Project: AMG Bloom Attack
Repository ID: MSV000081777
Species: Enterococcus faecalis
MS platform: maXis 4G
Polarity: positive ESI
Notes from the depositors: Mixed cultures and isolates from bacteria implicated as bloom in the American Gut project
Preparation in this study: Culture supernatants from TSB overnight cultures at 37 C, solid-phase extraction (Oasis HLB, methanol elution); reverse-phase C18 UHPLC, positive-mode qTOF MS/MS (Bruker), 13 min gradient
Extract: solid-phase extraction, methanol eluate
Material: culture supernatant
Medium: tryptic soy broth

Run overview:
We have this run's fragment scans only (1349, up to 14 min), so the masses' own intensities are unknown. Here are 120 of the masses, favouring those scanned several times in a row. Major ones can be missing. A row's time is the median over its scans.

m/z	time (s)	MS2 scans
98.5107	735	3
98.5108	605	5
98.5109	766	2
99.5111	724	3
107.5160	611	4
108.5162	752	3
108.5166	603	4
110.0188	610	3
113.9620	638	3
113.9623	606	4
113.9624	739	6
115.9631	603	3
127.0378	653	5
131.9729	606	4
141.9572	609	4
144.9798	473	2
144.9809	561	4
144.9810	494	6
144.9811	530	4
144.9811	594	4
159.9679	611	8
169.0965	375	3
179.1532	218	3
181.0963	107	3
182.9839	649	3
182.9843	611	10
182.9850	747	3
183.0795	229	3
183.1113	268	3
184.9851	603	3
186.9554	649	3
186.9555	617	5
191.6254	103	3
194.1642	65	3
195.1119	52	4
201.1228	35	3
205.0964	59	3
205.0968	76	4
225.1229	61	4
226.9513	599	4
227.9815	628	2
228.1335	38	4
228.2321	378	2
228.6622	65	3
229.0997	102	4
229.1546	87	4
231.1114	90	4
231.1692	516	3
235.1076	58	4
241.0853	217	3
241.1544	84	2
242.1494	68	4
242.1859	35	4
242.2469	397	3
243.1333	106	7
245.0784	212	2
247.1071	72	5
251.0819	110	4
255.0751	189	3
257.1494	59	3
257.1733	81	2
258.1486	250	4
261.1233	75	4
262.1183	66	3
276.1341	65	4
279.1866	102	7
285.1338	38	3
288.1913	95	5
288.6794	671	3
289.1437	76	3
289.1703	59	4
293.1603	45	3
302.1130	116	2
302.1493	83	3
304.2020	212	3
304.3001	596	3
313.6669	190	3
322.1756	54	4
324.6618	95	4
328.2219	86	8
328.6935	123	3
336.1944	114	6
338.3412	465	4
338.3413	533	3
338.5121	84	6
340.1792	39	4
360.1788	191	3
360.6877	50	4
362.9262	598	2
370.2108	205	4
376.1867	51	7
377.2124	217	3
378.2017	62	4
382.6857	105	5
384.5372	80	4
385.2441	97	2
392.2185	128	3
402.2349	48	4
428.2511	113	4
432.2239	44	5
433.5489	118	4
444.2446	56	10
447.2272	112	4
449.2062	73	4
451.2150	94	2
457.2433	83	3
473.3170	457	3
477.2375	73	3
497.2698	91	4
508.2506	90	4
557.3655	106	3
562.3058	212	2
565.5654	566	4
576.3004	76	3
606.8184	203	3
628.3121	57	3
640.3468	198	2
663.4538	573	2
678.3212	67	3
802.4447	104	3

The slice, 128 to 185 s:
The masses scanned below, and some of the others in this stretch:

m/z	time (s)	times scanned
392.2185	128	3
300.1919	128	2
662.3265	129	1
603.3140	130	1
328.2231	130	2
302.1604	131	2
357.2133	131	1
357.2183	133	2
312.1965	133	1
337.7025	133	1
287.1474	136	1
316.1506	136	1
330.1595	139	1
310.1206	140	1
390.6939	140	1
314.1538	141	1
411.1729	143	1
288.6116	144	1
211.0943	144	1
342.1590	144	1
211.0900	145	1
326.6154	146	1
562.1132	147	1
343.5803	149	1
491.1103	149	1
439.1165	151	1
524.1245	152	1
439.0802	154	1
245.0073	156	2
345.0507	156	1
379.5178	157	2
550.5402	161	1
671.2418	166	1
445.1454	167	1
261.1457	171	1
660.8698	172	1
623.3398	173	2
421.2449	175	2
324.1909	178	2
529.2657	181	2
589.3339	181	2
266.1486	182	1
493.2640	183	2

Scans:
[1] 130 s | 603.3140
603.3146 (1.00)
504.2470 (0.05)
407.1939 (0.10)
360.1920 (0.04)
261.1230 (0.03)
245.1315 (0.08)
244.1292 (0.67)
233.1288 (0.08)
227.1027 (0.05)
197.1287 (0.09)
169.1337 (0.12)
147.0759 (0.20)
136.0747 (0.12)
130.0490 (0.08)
Likely CC(C)C(N)C(=O)N1CCCC1C(=O)NC(Cc1ccc(O)cc1)C(=O)N1CCCC1C(=O)NC(CCC(N)=O)C(=O)O or a close isomer (C29H42N6O8, [M+H]+). Likely class: Polypeptides.
Assigned peaks:
- 130.0490 C5H8NO3+
- 136.0747 C8H10NO+
- 147.0759 C5H11N2O3+
- 169.1337 C9H17N2O+
- 197.1287 C10H17N2O2+
- 233.1288 C13H17N2O2+
- 244.1292 C10H18N3O4+
- 603.3146 C29H43N6O8+ precursor

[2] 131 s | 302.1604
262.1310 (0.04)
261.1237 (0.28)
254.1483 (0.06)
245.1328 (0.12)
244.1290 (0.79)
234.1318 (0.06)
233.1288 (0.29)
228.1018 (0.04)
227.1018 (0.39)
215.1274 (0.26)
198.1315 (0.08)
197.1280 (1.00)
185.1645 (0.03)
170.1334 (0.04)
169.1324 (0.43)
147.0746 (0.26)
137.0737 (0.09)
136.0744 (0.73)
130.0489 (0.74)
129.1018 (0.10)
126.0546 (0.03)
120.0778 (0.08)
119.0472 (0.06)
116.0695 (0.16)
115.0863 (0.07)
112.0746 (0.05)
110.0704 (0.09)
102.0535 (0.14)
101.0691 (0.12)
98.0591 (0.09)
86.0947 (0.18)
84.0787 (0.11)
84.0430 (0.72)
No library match. Candidate ion formulas, none certain: C15H20N5O2+ 0.32. By mass alone: 116.0695 C5H10NO2+, 115.0863 C5H11N2O+, 102.0535 C4H8NO2+, 101.0691 C4H9N2O+, 86.0947 C5H12N+. Often a marker: 86.0947 (leucine or isoleucine immonium); isomers are possible.

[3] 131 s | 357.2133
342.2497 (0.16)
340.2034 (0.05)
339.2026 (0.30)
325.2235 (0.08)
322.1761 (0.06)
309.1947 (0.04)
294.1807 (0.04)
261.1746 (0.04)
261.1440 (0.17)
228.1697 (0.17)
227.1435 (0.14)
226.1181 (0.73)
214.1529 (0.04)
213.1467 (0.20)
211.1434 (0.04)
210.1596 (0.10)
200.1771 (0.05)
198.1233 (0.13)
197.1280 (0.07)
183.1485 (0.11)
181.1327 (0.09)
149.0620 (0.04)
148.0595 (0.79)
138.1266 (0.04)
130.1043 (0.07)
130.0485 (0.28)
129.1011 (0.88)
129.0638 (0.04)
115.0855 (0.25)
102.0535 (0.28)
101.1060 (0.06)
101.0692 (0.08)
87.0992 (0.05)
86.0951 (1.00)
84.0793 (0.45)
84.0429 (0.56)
C16H29N4O5+; most likely C16H28N4O5 as [M+H]+. No structure assigned.
Assigned peaks:
- 84.0793 C5H10N+
- 86.0951 C5H12N+
- 101.0692 C4H9N2O+
- 101.1060 C5H13N2+
- 115.0855 C5H11N2O+
- 129.1011 C6H13N2O+
- 130.0485 C5H8NO3+
- 148.0595 C5H10NO4+
- 181.1327 C10H17N2O+
- 183.1485 C10H19N2O+
- 197.1280 C10H17N2O2+
- 198.1233 C9H16N3O2+
- 210.1596 C11H20N3O+
- 226.1181 C10H16N3O3+
- 228.1697 C11H22N3O2+
- 261.1440 C11H21N2O5+
- 294.1807 C15H24N3O3+
- 322.1761 C16H24N3O4+
- 339.2026 C16H27N4O4+

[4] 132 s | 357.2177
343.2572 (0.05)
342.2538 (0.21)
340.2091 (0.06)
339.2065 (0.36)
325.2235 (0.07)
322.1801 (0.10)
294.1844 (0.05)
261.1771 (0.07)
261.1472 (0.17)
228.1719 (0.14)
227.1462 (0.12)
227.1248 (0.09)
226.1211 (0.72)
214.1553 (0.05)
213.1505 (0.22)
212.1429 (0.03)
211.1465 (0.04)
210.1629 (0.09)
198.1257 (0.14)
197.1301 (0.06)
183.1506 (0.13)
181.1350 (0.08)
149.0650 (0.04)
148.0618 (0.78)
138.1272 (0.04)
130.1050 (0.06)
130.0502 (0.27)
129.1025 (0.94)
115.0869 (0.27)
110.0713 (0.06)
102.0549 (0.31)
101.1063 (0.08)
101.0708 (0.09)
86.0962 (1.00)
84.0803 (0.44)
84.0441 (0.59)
Tentative composition C16H29N4O5+.
Assigned peaks:
- 84.0441 C4H6NO+
- 84.0803 C5H10N+
- 86.0962 C5H12N+
- 101.0708 C4H9N2O+
- 101.1063 C5H13N2+
- 102.0549 C4H8NO2+
- 110.0713 C5H8N3+
- 115.0869 C5H11N2O+
- 129.1025 C6H13N2O+
- 130.0502 C5H8NO3+
- 138.1272 C9H16N+
- 183.1506 C10H19N2O+
- 198.1257 C14H16N+
- 226.1211 C15H16NO+

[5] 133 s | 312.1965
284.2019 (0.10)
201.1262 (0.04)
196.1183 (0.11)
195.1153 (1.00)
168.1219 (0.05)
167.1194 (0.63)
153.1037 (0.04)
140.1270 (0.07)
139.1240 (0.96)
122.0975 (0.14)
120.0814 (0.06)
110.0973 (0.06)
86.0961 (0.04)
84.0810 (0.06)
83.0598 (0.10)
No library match. No confident formula. Neutral losses: CO to 284.2019. By mass alone: 139.1240 C8H15N2+, 122.0975 C8H12N+, 110.0973 C7H12N+, 84.0810 C5H10N+.

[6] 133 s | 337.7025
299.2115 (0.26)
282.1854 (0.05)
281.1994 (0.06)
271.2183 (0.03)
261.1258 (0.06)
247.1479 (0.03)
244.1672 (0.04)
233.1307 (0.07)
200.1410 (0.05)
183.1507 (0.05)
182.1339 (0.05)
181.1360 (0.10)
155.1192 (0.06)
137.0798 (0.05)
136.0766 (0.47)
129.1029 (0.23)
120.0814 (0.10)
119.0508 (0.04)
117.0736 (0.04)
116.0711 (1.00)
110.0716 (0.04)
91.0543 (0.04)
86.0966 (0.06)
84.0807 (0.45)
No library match. No confident formula. By mass alone: 116.0711 C5H10NO2+, 86.0966 C5H12N+, 84.0807 C5H10N+. Often a marker: 84.0807 (lysine or pipecolate immonium); isomers are possible.

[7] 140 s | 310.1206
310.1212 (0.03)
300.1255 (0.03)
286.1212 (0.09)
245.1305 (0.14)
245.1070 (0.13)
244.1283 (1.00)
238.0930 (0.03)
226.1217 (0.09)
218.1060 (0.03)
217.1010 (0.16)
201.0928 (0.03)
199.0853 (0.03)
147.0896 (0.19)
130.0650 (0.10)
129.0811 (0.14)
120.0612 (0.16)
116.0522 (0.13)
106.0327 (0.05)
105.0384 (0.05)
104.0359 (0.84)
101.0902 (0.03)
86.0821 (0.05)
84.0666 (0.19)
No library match. No confident formula. By mass alone: 130.0650 C9H8N+.

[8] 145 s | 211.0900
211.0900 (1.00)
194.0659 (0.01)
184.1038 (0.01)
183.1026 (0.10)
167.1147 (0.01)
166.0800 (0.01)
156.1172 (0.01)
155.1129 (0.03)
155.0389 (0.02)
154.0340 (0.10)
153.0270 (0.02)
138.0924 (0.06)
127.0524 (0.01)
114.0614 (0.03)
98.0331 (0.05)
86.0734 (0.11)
Tentative composition C10H15N2OS+. This ion alone may not settle the call.

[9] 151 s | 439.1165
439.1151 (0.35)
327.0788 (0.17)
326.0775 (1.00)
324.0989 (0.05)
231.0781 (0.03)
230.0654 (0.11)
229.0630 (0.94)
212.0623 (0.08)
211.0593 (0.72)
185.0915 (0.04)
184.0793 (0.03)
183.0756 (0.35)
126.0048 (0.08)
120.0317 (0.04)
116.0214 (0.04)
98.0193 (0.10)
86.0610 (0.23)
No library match. Candidate ion formulas, none certain: C19H23N2O8S+ 0.12. By mass alone: 86.0610 C4H8NO+.

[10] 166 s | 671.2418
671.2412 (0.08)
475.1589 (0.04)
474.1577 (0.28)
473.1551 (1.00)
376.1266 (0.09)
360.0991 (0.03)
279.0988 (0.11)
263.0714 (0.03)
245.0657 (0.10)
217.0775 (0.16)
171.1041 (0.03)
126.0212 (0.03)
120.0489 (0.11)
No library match. No confident formula.

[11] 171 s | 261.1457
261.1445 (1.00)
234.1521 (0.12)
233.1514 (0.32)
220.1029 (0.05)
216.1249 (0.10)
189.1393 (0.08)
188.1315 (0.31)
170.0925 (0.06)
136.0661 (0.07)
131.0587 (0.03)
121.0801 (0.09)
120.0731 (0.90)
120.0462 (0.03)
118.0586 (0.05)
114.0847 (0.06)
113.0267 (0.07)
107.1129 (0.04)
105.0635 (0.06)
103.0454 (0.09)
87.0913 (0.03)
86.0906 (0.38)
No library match. No confident formula. Neutral losses: CO to 233.1514, CH3NO to 216.1249.

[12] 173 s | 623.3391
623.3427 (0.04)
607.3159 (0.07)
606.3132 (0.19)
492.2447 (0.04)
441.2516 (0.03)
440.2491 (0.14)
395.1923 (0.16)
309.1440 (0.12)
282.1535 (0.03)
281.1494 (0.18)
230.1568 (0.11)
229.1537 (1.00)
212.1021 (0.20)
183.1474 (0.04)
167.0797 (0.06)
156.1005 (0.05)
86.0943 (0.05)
C29H47N6O9+; most likely C29H46N6O9 as [M+H]+. No structure assigned.
Assigned peaks:
- 156.1005 C8H14NO2+
- 212.1021 C9H14N3O3+
- 229.1537 C11H21N2O3+
- 395.1923 C18H27N4O6+
- 606.3132 C29H44N5O9+
- 623.3427 C29H47N6O9+ precursor

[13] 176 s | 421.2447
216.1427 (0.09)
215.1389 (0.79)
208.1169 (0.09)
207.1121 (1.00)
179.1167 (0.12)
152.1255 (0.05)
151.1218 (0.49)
C21H33N4O5+; most likely C21H32N4O5 as [M+H]+. No structure assigned.
Assigned peaks:
- 151.1218 C9H15N2+
- 179.1167 C10H15N2O+
- 207.1121 C11H15N2O2+
- 215.1389 C10H19N2O3+

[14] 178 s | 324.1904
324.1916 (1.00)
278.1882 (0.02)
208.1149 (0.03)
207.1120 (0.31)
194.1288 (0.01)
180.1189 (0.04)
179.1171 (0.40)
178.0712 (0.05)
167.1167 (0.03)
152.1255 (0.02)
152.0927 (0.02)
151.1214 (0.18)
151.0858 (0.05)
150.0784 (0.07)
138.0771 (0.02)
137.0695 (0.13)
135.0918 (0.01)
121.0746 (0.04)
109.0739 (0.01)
C16H26N3O4+; most likely C16H25N3O4 as [M+H]+. No structure assigned.
Assigned peaks:
- 121.0746 C7H9N2+
- 137.0695 C7H9N2O+
- 138.0771 C4H12NO4+
- 151.0858 C8H11N2O+
- 151.1214 C9H15N2+
- 152.0927 C5H14NO4+
- 167.1167 C9H15N2O+
- 179.1171 C10H15N2O+
- 207.1120 C11H15N2O2+
- 324.1916 C16H26N3O4+ precursor

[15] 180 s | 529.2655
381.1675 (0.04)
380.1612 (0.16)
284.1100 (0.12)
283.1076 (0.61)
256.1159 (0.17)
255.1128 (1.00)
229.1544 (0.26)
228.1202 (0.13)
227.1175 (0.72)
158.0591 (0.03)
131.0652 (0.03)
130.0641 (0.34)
Tentative composition C27H37N4O7+. This ion alone may not settle the call.
Assigned peaks:
- 130.0641 C9H8N+
- 227.1175 C14H15N2O+
- 229.1544 C11H21N2O3+
- 255.1128 C15H15N2O2+
- 283.1076 C16H15N2O3+

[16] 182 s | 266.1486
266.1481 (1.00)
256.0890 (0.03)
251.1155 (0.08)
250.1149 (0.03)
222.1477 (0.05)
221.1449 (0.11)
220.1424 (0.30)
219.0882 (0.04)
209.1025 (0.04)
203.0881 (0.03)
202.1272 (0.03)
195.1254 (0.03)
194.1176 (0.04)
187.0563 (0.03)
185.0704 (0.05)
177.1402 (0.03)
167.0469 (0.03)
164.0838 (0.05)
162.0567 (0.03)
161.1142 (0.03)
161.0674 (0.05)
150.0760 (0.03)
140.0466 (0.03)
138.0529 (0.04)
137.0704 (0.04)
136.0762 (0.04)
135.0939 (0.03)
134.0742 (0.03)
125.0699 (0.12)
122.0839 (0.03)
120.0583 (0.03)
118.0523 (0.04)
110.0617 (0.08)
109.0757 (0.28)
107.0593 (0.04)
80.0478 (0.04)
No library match. Candidate ion formulas, none certain: C13H20N3O3+ 0.46. Neutral losses: CH2O2 to 220.1424.

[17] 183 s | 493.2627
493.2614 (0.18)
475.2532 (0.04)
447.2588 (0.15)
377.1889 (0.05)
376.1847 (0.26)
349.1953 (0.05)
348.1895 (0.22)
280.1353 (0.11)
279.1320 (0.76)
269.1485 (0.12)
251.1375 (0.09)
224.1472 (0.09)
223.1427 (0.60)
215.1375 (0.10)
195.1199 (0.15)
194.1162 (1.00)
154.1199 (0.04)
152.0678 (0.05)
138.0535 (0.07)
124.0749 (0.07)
C24H37N4O7+; most likely C24H36N4O7 as [M+H]+. No structure assigned.
Assigned peaks:
- 124.0749 C7H10NO+
- 138.0535 C7H8NO2+
- 194.1162 C11H16NO2+
- 215.1375 C10H19N2O3+
- 223.1427 C12H19N2O2+
- 251.1375 C13H19N2O3+
- 269.1485 C13H21N2O4+
- 348.1895 C18H26N3O4+
- 376.1847 C19H26N3O5+
- 447.2588 C23H35N4O5+
- 493.2614 C24H37N4O7+ precursor

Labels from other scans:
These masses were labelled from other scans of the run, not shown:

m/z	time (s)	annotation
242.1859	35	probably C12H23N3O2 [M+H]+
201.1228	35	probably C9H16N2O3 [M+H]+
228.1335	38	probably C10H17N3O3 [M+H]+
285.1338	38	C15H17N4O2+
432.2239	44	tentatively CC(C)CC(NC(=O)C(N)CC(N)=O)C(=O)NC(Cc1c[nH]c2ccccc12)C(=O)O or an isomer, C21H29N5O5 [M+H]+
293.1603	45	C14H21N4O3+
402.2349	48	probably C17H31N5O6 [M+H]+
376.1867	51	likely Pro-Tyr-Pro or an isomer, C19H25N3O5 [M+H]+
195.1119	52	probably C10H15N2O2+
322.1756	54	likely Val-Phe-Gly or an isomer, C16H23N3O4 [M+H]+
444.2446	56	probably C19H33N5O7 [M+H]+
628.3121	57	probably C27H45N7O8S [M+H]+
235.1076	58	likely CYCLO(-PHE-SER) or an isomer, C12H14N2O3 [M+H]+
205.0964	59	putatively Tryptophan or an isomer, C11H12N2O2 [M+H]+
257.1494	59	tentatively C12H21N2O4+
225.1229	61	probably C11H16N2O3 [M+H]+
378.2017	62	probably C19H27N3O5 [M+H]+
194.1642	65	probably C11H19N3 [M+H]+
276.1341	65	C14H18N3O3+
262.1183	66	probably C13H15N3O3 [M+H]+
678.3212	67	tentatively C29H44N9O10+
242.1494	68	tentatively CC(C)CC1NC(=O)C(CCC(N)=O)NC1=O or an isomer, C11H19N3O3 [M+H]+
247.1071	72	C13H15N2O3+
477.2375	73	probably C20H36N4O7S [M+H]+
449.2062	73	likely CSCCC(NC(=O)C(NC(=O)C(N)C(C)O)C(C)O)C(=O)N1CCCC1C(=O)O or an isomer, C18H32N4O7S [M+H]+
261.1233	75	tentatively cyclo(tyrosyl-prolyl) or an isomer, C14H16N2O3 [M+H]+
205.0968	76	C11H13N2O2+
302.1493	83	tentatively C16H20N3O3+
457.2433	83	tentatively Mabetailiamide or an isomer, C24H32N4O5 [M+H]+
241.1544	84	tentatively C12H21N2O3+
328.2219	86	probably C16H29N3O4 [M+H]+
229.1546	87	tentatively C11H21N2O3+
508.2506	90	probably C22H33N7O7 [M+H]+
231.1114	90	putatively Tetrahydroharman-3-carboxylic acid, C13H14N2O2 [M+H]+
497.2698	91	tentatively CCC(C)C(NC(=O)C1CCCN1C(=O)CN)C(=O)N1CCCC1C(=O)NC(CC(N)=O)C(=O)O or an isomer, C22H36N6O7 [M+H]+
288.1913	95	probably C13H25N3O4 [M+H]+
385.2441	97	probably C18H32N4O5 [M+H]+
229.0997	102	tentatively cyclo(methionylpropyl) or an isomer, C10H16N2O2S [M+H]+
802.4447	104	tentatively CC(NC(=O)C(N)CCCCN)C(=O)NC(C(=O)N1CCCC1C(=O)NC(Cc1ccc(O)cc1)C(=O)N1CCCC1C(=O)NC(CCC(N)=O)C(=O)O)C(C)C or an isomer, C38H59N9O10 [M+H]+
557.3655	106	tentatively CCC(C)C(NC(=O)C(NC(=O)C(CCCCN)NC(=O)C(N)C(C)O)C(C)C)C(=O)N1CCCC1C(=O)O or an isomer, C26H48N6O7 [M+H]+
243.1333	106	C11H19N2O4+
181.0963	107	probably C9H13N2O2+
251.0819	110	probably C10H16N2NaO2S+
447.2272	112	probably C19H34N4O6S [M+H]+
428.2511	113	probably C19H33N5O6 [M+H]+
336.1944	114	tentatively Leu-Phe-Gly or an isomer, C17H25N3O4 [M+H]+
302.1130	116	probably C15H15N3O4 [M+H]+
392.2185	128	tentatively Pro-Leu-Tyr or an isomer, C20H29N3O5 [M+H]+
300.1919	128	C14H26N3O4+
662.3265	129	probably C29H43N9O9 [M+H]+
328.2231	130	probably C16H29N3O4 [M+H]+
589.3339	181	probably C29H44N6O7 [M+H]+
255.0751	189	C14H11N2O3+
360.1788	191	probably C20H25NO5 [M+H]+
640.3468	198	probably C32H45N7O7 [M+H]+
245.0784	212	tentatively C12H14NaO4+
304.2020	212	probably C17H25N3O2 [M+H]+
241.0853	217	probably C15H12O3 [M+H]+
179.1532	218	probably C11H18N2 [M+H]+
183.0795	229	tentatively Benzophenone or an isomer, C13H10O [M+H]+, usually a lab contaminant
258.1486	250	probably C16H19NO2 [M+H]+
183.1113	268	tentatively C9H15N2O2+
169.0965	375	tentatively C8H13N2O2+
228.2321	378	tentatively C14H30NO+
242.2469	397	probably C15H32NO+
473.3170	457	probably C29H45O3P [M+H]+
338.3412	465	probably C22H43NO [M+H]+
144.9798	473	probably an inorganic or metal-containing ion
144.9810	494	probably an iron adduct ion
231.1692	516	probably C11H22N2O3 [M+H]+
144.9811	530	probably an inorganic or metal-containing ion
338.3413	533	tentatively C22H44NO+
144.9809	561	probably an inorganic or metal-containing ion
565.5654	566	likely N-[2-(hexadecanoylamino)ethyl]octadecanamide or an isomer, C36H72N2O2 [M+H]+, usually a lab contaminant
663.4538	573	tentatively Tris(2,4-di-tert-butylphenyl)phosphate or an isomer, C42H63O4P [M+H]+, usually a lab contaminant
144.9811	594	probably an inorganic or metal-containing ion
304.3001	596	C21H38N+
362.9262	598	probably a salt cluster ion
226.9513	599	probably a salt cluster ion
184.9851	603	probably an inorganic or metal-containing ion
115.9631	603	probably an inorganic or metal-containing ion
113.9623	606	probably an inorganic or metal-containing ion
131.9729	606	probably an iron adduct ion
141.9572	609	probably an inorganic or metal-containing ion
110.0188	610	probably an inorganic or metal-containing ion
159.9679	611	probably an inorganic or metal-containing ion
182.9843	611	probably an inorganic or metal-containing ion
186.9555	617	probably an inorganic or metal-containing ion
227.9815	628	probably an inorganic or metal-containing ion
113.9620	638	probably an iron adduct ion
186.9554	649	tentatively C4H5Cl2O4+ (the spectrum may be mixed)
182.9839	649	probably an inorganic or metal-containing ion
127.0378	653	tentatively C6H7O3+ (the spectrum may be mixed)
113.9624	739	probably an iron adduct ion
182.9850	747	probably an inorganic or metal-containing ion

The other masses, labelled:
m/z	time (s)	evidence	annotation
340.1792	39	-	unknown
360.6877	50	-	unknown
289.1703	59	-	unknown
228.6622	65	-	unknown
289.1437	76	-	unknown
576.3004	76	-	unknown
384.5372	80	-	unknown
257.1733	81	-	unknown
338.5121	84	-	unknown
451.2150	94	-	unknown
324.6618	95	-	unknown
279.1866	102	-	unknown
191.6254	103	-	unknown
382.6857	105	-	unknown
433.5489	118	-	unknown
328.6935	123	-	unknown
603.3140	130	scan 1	likely CC(C)C(N)C(=O)N1CCCC1C(=O)NC(Cc1ccc(O)cc1)C(=O)N1CCCC1C(=O)NC(CCC(N)=O)C(=O)O or an isomer, C29H42N6O8 [M+H]+
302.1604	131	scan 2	unknown
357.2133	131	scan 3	probably C16H28N4O5 [M+H]+
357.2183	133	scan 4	tentatively C16H29N4O5+
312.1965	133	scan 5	unknown
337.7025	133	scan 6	unknown
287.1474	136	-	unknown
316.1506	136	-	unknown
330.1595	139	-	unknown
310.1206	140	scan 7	unknown
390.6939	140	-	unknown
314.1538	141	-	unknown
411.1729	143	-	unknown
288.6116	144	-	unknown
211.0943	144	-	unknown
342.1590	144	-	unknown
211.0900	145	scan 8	tentatively C10H15N2OS+
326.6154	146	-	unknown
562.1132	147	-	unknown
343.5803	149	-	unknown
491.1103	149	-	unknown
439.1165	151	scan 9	unknown
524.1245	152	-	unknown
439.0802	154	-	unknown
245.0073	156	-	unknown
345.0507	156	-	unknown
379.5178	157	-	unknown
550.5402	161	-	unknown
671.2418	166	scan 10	unknown
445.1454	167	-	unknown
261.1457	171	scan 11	unknown
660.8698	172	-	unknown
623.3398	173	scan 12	probably C29H46N6O9 [M+H]+
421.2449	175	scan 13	probably C21H32N4O5 [M+H]+
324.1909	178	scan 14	probably C16H25N3O4 [M+H]+
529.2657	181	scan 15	tentatively C27H37N4O7+
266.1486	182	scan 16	unknown
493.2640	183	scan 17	probably C24H36N4O7 [M+H]+
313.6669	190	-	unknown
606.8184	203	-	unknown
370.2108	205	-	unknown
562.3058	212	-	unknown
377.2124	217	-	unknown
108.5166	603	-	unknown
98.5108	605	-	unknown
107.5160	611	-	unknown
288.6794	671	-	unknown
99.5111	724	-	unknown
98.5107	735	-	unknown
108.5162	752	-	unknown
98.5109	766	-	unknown